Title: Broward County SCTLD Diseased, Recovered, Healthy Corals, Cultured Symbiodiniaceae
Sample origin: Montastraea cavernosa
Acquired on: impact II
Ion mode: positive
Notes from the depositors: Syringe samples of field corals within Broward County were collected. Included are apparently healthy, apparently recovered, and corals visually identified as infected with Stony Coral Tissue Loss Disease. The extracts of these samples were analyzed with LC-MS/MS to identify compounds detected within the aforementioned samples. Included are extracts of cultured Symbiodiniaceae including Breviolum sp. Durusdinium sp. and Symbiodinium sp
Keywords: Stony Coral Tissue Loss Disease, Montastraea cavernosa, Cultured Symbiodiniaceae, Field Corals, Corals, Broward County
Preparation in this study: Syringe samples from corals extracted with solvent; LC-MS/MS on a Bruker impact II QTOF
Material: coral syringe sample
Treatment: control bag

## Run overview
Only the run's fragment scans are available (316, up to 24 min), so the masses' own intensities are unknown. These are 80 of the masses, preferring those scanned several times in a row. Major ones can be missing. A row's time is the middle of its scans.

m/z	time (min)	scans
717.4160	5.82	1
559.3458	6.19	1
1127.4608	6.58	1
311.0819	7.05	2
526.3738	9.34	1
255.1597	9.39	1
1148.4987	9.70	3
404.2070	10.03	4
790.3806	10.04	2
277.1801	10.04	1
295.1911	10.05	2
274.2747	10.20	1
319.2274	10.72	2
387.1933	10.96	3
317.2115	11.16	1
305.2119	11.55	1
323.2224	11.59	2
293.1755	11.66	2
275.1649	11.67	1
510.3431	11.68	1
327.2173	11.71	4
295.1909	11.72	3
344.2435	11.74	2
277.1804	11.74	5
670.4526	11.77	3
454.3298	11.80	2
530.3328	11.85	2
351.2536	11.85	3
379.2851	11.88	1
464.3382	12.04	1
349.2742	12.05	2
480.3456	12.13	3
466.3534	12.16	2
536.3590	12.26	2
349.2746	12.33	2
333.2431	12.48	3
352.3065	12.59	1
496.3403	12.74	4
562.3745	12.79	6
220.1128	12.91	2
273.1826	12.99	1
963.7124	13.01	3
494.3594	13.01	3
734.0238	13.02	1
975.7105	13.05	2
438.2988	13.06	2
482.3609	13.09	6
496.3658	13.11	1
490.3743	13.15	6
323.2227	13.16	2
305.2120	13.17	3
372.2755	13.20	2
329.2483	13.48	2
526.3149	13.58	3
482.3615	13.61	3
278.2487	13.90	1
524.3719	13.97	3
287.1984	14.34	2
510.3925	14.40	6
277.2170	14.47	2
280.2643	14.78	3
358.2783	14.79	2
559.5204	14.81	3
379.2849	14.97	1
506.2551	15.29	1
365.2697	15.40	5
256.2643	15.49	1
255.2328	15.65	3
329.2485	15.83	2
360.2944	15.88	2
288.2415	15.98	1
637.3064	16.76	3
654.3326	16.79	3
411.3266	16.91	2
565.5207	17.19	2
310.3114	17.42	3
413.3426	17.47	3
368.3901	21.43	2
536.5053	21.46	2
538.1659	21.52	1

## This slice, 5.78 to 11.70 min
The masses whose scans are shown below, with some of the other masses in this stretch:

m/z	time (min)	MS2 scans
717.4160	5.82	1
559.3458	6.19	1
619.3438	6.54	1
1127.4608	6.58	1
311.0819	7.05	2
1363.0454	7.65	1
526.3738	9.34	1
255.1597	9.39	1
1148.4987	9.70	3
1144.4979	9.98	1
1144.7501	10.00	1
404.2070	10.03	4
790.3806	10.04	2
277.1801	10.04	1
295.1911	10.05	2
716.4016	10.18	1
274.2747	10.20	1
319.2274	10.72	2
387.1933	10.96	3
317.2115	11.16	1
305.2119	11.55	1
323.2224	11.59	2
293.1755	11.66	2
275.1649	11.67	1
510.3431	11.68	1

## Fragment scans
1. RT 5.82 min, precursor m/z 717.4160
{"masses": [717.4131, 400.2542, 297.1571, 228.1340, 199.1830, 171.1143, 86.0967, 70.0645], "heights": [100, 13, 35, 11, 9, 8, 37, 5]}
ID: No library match. No confident formula. By mass alone: 86.0967 C5H12N+, 70.0645 C4H8N+. Often a marker: 86.0967 (leucine or isoleucine immonium); isomers are possible.

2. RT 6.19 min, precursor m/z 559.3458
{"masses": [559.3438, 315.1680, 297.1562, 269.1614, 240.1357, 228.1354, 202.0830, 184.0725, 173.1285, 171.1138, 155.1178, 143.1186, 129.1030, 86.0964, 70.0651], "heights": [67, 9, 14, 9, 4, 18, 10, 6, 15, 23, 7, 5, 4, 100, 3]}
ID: Ion C25H47N6O8+, likely [M+H]+ of C25H46N6O8; structure open.
Annotated peaks: 86.0964 = C5H12N+; 129.1030 = C6H13N2O+; 143.1186 = C7H15N2O+; 155.1178 = C8H15N2O+; 171.1138 = C8H15N2O2+; 173.1285 = C8H17N2O2+; 202.0830 = C7H12N3O4+; 228.1354 = C10H18N3O3+; 269.1614 = C12H21N4O3+; 559.3438 = C25H47N6O8+ (precursor)

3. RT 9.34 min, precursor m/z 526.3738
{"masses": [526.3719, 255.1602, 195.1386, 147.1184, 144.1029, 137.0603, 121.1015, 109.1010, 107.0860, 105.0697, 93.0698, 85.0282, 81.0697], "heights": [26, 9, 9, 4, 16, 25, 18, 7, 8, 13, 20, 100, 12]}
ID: Ion formula probably C29H52NO7+.
Annotated peaks: 81.0697 = C6H9+; 85.0282 = C4H5O2+; 93.0698 = C7H9+; 105.0697 = C8H9+; 107.0860 = C8H11+; 109.1010 = C8H13+; 121.1015 = C9H13+; 137.0603 = C8H9O2+; 144.1029 = C7H14NO2+; 195.1386 = C12H19O2+; 255.1602 = C14H23O4+; 526.3719 = C29H52NO7+ (precursor)

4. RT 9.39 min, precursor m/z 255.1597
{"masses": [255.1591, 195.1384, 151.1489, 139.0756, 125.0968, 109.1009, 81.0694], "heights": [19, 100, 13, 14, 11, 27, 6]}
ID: Ion C14H23O4+, likely [M+H]+ of C14H22O4; structure open.
Annotated peaks: 81.0694 = C6H9+; 109.1009 = C8H13+; 125.0968 = C8H13O+; 139.0756 = C8H11O2+; 151.1489 = C11H19+; 195.1384 = C12H19O2+ (loss of C2H4O2); 255.1591 = C14H23O4+ (precursor)

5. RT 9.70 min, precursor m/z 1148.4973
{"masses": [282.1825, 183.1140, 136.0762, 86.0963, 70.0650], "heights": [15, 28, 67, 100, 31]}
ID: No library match. No confident formula. By mass alone: 136.0762 C8H10NO+, 86.0963 C5H12N+, 70.0650 C4H8N+. Often a marker: 136.0762 (tyrosine immonium), 86.0963 (leucine or isoleucine immonium), 70.0650 (proline immonium); isomers are possible.

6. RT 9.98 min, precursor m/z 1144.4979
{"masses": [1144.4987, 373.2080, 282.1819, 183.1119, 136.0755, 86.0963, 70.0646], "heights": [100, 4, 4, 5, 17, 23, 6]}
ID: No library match. No confident formula. By mass alone: 86.0963 C5H12N+, 70.0646 C4H8N+. Often a marker: 86.0963 (leucine or isoleucine immonium), 70.0646 (proline immonium); isomers are possible.

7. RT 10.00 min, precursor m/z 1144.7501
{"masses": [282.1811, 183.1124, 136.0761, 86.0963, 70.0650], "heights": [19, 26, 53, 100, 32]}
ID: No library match. No confident formula. By mass alone: 136.0761 C8H10NO+, 86.0963 C5H12N+, 70.0650 C4H8N+. Often a marker: 136.0761 (tyrosine immonium), 86.0963 (leucine or isoleucine immonium), 70.0650 (proline immonium); isomers are possible.

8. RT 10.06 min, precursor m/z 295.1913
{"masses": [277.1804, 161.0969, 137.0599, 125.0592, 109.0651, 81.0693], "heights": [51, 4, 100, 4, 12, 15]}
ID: Ion C17H27O4+, likely [M+H]+ of C17H26O4; structure open.
Annotated peaks: 81.0693 = C6H9+; 109.0651 = C7H9O+; 125.0592 = C7H9O2+; 137.0599 = C8H9O2+; 161.0969 = C11H13O+; 277.1804 = C17H25O3+ (loss of H2O)

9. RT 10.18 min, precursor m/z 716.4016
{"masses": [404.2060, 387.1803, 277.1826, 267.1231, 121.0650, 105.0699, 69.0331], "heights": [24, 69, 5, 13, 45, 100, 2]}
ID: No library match. Formula candidates: C39H58NO11+, score 0.53. Assuming C39H58NO11+: fragment formulas: 404.2060 C22H30NO6+, 387.1803 C22H27O6+, 267.1231 C14H19O5+, 121.0650 C8H9O+, 105.0699 C8H9+.

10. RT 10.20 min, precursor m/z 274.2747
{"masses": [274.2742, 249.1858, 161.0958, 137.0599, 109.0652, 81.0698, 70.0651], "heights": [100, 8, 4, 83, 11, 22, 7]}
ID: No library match. Formula candidates: C16H36NO2+, score 0.82. Assuming C16H36NO2+: assigned ions: 81.0698 C6H9+, 70.0651 C4H8N+.

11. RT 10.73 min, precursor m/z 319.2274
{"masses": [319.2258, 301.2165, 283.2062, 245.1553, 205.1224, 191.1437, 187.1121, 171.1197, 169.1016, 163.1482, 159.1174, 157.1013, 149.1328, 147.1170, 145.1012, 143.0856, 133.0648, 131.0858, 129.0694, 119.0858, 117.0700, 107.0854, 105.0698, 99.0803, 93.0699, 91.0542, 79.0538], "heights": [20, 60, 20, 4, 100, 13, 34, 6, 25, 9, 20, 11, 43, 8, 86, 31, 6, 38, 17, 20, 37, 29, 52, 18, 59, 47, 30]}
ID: The ion is C20H31O3+.
Annotated peaks: 79.0538 = C6H7+; 91.0542 = C7H7+; 93.0699 = C7H9+; 99.0803 = C6H11O+; 105.0698 = C8H9+; 107.0854 = C8H11+; 117.0700 = C9H9+; 119.0858 = C9H11+; 129.0694 = C10H9+; 131.0858 = C10H11+; 133.0648 = C9H9O+; 143.0856 = C11H11+; 145.1012 = C11H13+; 147.1170 = C11H15+; 149.1328 = C11H17+; 157.1013 = C12H13+; 159.1174 = C12H15+; 163.1482 = C12H19+; 169.1016 = C13H13+; 187.1121 = C13H15O+; 191.1437 = C13H19O+; 205.1224 = C13H17O2+; 245.1553 = C16H21O2+ (loss of C4H10O); 283.2062 = C20H27O+ (loss of 2 H2O); 301.2165 = C20H29O2+ (loss of H2O); 319.2258 = C20H31O3+ (precursor)

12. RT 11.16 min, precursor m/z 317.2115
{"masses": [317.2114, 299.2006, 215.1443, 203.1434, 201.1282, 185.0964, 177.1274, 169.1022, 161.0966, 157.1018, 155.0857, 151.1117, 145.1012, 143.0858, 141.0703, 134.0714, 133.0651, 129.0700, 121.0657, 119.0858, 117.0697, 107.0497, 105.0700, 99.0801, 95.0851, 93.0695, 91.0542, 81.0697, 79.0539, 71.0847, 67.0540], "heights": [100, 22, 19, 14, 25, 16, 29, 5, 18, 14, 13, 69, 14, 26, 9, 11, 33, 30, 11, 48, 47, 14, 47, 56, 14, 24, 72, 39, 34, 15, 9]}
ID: The ion is C20H29O3+.
Annotated peaks: 67.0540 = C5H7+; 71.0847 = C5H11+; 79.0539 = C6H7+; 81.0697 = C6H9+; 91.0542 = C7H7+; 93.0695 = C7H9+; 95.0851 = C7H11+; 99.0801 = C6H11O+; 105.0700 = C8H9+; 107.0497 = C7H7O+; 117.0697 = C9H9+; 119.0858 = C9H11+; 121.0657 = C8H9O+; 129.0700 = C10H9+; 133.0651 = C9H9O+; 141.0703 = C11H9+; 143.0858 = C11H11+; 145.1012 = C11H13+; 151.1117 = C10H15O+; 155.0857 = C12H11+; 157.1018 = C12H13+; 161.0966 = C11H13O+; 169.1022 = C13H13+; 177.1274 = C12H17O+; 185.0964 = C13H13O+; 201.1282 = C14H17O+; 203.1434 = C14H19O+; 215.1443 = C15H19O+; 299.2006 = C20H27O2+ (loss of H2O); 317.2114 = C20H29O3+ (precursor)

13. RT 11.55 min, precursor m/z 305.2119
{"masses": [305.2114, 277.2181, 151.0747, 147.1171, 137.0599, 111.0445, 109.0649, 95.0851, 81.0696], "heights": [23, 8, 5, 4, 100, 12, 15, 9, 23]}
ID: The ion is C19H29O3+.
Annotated peaks: 81.0696 = C6H9+; 95.0851 = C7H11+; 109.0649 = C7H9O+; 111.0445 = C6H7O2+; 137.0599 = C8H9O2+; 151.0747 = C9H11O2+; 277.2181 = C18H29O2+ (loss of CO); 305.2114 = C19H29O3+ (precursor)

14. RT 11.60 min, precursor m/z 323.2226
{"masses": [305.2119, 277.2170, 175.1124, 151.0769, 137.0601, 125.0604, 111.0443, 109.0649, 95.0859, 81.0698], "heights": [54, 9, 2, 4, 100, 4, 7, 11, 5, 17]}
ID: Ion C19H31O4+, likely [M+H]+ of C19H30O4; structure open.
Annotated peaks: 81.0698 = C6H9+; 95.0859 = C7H11+; 109.0649 = C7H9O+; 111.0443 = C6H7O2+; 137.0601 = C8H9O2+; 277.2170 = C18H29O2+ (loss of CH2O2); 305.2119 = C19H29O3+ (loss of H2O)

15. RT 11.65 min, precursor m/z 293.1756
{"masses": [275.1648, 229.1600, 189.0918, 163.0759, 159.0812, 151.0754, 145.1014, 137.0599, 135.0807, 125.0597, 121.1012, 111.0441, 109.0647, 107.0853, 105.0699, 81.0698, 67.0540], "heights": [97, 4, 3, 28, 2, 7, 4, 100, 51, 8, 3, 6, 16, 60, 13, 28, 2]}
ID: The ion is C17H25O4+.
Annotated peaks: 81.0698 = C6H9+; 105.0699 = C8H9+; 107.0853 = C8H11+; 109.0647 = C7H9O+; 111.0441 = C6H7O2+; 125.0597 = C7H9O2+; 135.0807 = C9H11O+; 137.0599 = C8H9O2+; 145.1014 = C11H13+; 151.0754 = C9H11O2+; 163.0759 = C10H11O2+; 229.1600 = C16H21O+ (loss of CH2O2 + H2O); 275.1648 = C17H23O3+ (loss of H2O)
Chance of each structure for C17H24O4 [M+H]+: Cc1cc(O)cc2c1OC(C)(CCCC(C)C(=O)O)CC2 19%; Cc1cc(O)cc2c1OC(C)(CCC=C(CO)CO)CC2 3%; not listed 78%

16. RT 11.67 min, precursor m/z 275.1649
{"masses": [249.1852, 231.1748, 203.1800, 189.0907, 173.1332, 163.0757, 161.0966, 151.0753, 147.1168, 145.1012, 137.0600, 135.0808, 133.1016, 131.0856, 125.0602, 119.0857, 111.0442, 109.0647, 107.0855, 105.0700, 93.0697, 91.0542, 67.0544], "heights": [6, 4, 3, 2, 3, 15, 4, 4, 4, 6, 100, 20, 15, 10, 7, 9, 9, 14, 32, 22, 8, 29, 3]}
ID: The ion is C17H23O3+.
Annotated peaks: 91.0542 = C7H7+; 93.0697 = C7H9+; 105.0700 = C8H9+; 107.0855 = C8H11+; 109.0647 = C7H9O+; 111.0442 = C6H7O2+; 119.0857 = C9H11+; 125.0602 = C7H9O2+; 131.0856 = C10H11+; 133.1016 = C10H13+; 135.0808 = C9H11O+; 137.0600 = C8H9O2+; 145.1012 = C11H13+; 147.1168 = C11H15+; 161.0966 = C11H13O+; 163.0757 = C10H11O2+

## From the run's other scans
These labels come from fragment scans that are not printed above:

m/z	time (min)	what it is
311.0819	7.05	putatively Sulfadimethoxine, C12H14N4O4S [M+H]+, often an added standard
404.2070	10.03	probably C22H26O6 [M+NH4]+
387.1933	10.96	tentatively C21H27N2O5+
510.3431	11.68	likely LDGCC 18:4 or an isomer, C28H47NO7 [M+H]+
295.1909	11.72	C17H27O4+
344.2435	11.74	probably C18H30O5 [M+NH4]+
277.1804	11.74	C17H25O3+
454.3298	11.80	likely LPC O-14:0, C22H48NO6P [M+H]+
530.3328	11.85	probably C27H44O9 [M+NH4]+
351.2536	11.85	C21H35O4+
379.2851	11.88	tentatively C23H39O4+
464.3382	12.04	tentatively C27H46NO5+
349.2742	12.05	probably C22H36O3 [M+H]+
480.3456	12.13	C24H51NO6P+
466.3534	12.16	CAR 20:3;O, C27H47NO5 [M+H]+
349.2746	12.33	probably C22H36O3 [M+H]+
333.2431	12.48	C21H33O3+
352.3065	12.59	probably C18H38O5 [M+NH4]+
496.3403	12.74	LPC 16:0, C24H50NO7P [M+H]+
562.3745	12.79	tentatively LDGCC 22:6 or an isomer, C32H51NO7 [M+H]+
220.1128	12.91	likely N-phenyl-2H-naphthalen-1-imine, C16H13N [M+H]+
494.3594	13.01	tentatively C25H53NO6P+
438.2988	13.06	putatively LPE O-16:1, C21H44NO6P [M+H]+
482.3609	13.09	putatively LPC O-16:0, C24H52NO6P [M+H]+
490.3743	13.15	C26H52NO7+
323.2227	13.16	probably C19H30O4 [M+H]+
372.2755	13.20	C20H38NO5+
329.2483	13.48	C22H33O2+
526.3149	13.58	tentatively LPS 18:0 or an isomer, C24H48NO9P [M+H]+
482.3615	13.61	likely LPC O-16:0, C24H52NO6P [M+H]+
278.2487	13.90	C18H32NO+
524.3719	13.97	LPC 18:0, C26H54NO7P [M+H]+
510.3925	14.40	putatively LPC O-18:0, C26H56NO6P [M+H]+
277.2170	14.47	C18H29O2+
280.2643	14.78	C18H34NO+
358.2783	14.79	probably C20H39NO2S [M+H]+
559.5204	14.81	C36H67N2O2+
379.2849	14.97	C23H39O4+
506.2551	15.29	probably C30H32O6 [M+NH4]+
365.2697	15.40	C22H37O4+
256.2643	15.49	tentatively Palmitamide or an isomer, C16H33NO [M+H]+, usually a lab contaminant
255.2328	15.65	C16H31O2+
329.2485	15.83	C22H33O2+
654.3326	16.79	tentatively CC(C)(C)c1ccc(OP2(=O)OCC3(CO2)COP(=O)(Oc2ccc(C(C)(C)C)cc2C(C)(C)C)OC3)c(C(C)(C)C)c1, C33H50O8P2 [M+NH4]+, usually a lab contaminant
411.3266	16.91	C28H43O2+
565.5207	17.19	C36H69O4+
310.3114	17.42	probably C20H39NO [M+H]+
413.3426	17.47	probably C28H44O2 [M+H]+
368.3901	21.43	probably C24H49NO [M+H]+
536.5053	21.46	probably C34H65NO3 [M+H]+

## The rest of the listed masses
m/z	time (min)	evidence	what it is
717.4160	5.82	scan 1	unassigned
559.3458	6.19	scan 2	probably C25H46N6O8 [M+H]+
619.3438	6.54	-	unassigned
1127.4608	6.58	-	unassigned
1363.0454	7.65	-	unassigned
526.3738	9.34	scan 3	tentatively C29H52NO7+
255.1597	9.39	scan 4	probably C14H22O4 [M+H]+
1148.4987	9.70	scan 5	unassigned
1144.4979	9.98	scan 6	unassigned
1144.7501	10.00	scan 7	unassigned
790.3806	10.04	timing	probably [2M+NH4]+ of the molecule that gives 404.2070 (C22H26O6)
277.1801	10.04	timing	probably [M+H-H2O]+ of the molecule that gives 295.1911 (C17H26O4)
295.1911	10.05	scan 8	probably C17H26O4 [M+H]+
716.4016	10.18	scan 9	unassigned
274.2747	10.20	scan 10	unassigned
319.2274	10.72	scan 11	C20H31O3+
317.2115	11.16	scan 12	C20H29O3+
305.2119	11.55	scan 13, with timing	probably [M+H-H2O]+ of the molecule that gives 323.2224 (C19H30O4)
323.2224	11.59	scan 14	probably C19H30O4 [M+H]+
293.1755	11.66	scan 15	C17H25O4+
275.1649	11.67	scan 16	C17H23O3+
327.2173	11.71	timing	probably [M+H]+ of the molecule that gives 344.2435 (C18H30O5)
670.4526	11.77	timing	probably [2M+NH4]+ of the molecule that gives 344.2435 (C18H30O5)
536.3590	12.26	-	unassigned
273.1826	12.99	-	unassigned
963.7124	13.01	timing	probably [2M+H]+ of the molecule that gives 482.3609 (putatively LPC O-16:0)
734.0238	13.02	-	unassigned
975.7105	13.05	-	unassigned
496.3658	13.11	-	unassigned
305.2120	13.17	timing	probably [M+H-H2O]+ of the molecule that gives 323.2227 (C19H30O4)
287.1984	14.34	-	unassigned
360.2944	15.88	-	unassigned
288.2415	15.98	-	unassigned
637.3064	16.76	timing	probably [M+H]+ of the molecule that gives 654.3326 (C33H50O8P2), usually a lab contaminant
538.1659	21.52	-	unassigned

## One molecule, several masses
- At 10.03 min, 2 masses probably come from one molecule, C22H26O6: 404.2070 [M+NH4]+ and 790.3806 [2M+NH4]+.
- At 10.05 min, 2 masses probably come from one molecule, C17H26O4: 295.1911 [M+H]+ and 277.1801 [M+H-H2O]+.
- At 11.59 min, 2 masses probably come from one molecule, C19H30O4: 323.2224 [M+H]+ and 305.2119 [M+H-H2O]+.
- At 11.74 min, 3 masses probably come from one molecule, C18H30O5: 344.2435 [M+NH4]+, 327.2173 [M+H]+ and 670.4526 [2M+NH4]+.
- At 13.09 min, 2 masses probably come from one molecule, putatively LPC O-16:0 (C24H52NO6P): 482.3609 [M+H]+ and 963.7124 [2M+H]+.
- At 13.16 min, 2 masses probably come from one molecule, C19H30O4: 323.2227 [M+H]+ and 305.2120 [M+H-H2O]+.
- At 16.79 min, 2 masses probably come from one molecule, tentatively CC(C)(C)c1ccc(OP2(=O)OCC3(CO2)COP(=O)(Oc2ccc(C(C)(C)C)cc2C(C)(C)C)OC3)c(C(C)(C)C)c1 (C33H50O8P2), usually a lab contaminant: 654.3326 [M+NH4]+ and 637.3064 [M+H]+.